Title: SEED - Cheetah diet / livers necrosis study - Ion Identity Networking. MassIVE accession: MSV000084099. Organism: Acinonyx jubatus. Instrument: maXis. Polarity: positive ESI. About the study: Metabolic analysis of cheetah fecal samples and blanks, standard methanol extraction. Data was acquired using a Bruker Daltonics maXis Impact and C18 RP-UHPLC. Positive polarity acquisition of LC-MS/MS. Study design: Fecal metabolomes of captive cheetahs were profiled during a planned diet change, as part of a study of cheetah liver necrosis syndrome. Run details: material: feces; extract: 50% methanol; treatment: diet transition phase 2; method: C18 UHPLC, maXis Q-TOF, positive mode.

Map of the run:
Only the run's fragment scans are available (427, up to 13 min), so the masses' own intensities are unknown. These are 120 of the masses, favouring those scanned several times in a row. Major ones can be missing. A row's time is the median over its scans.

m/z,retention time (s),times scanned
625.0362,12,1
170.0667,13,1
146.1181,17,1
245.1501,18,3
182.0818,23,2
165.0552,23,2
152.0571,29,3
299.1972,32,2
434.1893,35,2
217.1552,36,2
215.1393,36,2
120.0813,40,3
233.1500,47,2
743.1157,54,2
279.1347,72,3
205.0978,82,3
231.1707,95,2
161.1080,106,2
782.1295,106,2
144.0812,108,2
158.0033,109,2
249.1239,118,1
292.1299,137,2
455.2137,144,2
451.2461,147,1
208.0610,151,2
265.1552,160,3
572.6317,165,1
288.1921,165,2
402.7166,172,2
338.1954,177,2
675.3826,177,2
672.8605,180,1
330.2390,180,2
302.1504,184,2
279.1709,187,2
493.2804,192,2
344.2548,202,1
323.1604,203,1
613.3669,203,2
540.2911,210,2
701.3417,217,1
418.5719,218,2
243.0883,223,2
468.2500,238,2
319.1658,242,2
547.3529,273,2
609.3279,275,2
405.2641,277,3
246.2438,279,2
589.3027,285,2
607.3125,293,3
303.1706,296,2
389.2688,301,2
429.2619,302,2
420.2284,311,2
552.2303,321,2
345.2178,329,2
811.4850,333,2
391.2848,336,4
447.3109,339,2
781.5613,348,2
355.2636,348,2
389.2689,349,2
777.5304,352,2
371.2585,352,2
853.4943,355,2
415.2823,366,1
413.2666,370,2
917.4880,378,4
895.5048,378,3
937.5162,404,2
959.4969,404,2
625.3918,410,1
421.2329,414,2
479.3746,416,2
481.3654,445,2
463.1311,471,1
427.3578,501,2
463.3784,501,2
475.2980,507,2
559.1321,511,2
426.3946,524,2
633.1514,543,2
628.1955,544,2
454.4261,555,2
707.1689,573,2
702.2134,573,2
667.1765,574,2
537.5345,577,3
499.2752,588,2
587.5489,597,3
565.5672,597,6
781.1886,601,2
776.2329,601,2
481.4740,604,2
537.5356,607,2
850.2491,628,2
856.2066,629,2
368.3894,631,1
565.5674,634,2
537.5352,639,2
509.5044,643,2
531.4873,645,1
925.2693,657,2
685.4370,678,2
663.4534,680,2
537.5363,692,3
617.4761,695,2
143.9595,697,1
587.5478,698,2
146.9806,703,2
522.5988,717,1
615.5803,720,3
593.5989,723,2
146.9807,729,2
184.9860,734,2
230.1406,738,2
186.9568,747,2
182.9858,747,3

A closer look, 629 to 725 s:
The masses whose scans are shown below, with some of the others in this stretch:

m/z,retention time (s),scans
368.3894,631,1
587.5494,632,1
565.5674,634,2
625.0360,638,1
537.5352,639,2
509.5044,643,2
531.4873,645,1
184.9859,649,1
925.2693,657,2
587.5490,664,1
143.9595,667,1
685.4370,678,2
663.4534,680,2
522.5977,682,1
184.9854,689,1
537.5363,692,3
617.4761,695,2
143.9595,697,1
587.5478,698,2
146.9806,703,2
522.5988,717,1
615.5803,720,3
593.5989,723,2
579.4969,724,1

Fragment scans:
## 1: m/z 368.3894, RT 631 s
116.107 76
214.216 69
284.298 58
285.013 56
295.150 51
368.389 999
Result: Ion formula probably C24H50NO+.

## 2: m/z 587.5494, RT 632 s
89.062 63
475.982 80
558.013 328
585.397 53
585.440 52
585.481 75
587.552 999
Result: The ion is C36H72N2NaO2+. Another ion of the same compound would help confirm this.

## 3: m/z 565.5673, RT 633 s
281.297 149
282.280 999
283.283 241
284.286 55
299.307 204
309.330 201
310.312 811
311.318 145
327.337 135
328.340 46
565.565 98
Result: [M+H]+ of C36H72N2O2; probably N-[2-(hexadecanoylamino)ethyl]octadecanamide, CCCCCCCCCCCCCCCCCC(=O)NCCNC(=O)CCCCCCCCCCCCCCC or a near isomer.
Peak assignments:
- 565.565 = C36H73N2O2+ precursor
- 327.337 = C20H43N2O+
- 310.312 = C20H40NO+
- 299.307 = C18H39N2O+
- 282.280 = C18H36NO+
- 281.297 = C18H37N2+

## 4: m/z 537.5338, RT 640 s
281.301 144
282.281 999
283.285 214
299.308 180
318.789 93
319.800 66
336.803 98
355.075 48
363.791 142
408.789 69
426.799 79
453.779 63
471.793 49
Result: Tentatively N-[2-(hexadecanoylamino)ethyl]hexadecanamide, CCCCCCCCCCCCCCCC(=O)NCCNC(=O)CCCCCCCCCCCCCCC or a related isomer (C34H68N2O2, [M+H]+). Likely class: Fatty Acyls.
Peak assignments:
- 299.308 = C18H39N2O+
- 282.281 = C18H36NO+

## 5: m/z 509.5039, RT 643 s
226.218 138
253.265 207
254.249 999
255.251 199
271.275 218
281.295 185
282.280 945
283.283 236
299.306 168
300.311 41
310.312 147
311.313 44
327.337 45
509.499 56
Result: Tentatively N-[2-(tetradecanoylamino)ethyl]hexadecanamide, CCCCCCCCCCCCCCCC(=O)NCCNC(=O)CCCCCCCCCCCCC or a related isomer (C32H64N2O2, [M+H]+).
Peak assignments:
- 327.337 = C20H43N2O+
- 310.312 = C20H40NO+
- 299.306 = C18H39N2O+
- 282.280 = C18H36NO+
- 271.275 = C16H35N2O+
- 254.249 = C16H32NO+
- 253.265 = C16H33N2+
- 226.218 = C14H28NO+

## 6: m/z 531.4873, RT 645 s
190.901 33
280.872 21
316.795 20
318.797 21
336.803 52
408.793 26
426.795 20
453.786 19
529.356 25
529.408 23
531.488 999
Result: Elutes with scan 5, and the two masses fit one molecule, C32H64N2O2, as [M+H]+ there and [M+Na]+ here. That would make the ion C32H64N2NaO2+.

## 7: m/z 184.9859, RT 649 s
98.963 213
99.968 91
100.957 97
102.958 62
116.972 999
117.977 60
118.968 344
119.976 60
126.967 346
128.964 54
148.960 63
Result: Reads as inorganic or metal-containing ion.

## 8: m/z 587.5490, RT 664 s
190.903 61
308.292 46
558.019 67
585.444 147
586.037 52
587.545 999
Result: Reads as inorganic or metal-containing ion. This scan alone may not settle the call.

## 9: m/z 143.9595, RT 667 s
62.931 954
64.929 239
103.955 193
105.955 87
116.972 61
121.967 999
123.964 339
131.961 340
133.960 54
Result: Reads as inorganic or metal-containing ion.

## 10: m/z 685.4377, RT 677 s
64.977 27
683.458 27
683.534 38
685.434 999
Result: The ion is C42H63NaO4P+. Another ion of the same compound would help confirm this.

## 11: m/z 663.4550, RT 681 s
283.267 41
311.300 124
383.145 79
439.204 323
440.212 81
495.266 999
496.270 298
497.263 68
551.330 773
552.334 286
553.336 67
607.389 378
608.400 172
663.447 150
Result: Putatively Tris(2,4-di-tert-butylphenyl)phosphate (C42H63O4P, [M+H]+): CC(C)(C)c1ccc(OP(=O)(Oc2ccc(C(C)(C)C)cc2C(C)(C)C)Oc2ccc(C(C)(C)C)cc2C(C)(C)C)c(C(C)(C)C)c1.
Peak assignments:
- 608.400 = C38H57O4P+•
- 551.330 = C34H48O4P+
- 495.266 = C30H40O4P+
- 439.204 = C26H32O4P+

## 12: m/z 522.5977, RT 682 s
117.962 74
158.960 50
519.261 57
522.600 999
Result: The ion is C36H76N+.

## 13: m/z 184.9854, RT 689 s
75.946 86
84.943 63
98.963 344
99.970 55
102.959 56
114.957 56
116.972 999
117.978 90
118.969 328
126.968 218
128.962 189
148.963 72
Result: Reads as inorganic or metal-containing ion.

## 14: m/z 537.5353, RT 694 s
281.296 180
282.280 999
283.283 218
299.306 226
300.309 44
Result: Tentatively N-[2-(hexadecanoylamino)ethyl]hexadecanamide, CCCCCCCCCCCCCCCC(=O)NCCNC(=O)CCCCCCCCCCCCCCC or a related isomer (C34H68N2O2, [M+H]+). Likely class: Fatty Acyls.
Peak assignments:
- 299.306 = C18H39N2O+
- 282.280 = C18H36NO+
- 281.296 = C18H37N2+

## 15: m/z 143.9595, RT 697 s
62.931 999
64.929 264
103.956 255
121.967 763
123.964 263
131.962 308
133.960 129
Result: Reads as inorganic or metal-containing ion.

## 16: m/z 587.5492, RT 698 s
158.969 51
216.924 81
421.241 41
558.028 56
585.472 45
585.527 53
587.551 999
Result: Reads as inorganic or metal-containing ion. This scan alone may not settle the call.

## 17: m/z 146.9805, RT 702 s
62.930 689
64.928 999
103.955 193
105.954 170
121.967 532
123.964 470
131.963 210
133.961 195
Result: Reads as inorganic or metal-containing ion.

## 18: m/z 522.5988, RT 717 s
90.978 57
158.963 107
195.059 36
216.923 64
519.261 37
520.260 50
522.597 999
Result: Reads as inorganic or metal-containing ion.

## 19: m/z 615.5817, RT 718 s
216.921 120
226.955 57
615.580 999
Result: Reads as inorganic or metal-containing ion. This scan alone may not settle the call.

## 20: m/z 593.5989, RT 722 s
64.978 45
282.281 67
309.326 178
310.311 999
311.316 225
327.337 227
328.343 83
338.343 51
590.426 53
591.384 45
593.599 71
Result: Ion formula probably C38H77N2O2+. This spectrum alone may not be enough to confirm it.
Candidates for C38H76N2O2 [M+H]+, with the chance of each:
- 47% CCCCCCCCCCCCCCCCCC(=O)NCCNC(=O)CCCCCCCCCCCCCCCCC
- 53% something else
Peak assignments:
- 593.599 = C38H77N2O2+ precursor
- 338.343 = C22H44NO+
- 327.337 = C20H43N2O+
- 310.311 = C20H40NO+
- 282.281 = C18H36NO+

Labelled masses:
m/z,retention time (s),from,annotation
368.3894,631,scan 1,tentatively C24H50NO+
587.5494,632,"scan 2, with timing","probably [M+Na]+ of the molecule that gives 565.5674 (likely N-[2-(hexadecanoylamino)ethyl]octadecanamide or an isomer), usually a lab contaminant"
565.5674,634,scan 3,"likely N-[2-(hexadecanoylamino)ethyl]octadecanamide or an isomer, C36H72N2O2 [M+H]+, usually a lab contaminant"
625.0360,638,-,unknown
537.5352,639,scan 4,"tentatively N-[2-(hexadecanoylamino)ethyl]hexadecanamide or an isomer, C34H68N2O2 [M+H]+, usually a lab contaminant"
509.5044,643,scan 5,"tentatively N-[2-(tetradecanoylamino)ethyl]hexadecanamide or an isomer, C32H64N2O2 [M+H]+, usually a lab contaminant"
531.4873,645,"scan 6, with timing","probably [M+Na]+ of the molecule that gives 509.5044 (C32H64N2O2), usually a lab contaminant"
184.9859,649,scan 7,probably an inorganic or metal-containing ion
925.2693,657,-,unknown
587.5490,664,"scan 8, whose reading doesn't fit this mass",unknown
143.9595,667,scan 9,probably an inorganic or metal-containing ion
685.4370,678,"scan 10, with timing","probably [M+Na]+ of the molecule that gives 663.4534 (putatively Tris(2,4-di-tert-butylphenyl)phosphate), usually a lab contaminant"
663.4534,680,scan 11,"putatively Tris(2,4-di-tert-butylphenyl)phosphate, C42H63O4P [M+H]+, usually a lab contaminant"
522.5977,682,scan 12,probably C36H76N+
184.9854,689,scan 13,probably an inorganic or metal-containing ion
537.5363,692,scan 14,"tentatively N-[2-(hexadecanoylamino)ethyl]hexadecanamide or an isomer, C34H68N2O2 [M+H]+, usually a lab contaminant"
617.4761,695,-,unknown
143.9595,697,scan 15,probably an inorganic or metal-containing ion
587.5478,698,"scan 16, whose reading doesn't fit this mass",unknown
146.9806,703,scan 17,probably an inorganic or metal-containing ion
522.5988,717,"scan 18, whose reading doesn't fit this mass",unknown
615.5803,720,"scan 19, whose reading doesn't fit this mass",unknown
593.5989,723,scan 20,tentatively C38H77N2O2+
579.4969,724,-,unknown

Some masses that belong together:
- At 634 s, 2 masses probably come from one molecule, likely N-[2-(hexadecanoylamino)ethyl]octadecanamide or an isomer (C36H72N2O2), usually a lab contaminant: 565.5674 [M+H]+ and 587.5494 [M+Na]+.
- At 643 s, 2 masses probably come from one molecule, tentatively N-[2-(tetradecanoylamino)ethyl]hexadecanamide or an isomer (C32H64N2O2), usually a lab contaminant: 509.5044 [M+H]+ and 531.4873 [M+Na]+.
- At 680 s, 2 masses probably come from one molecule, putatively Tris(2,4-di-tert-butylphenyl)phosphate (C42H63O4P), usually a lab contaminant: 663.4534 [M+H]+ and 685.4370 [M+Na]+.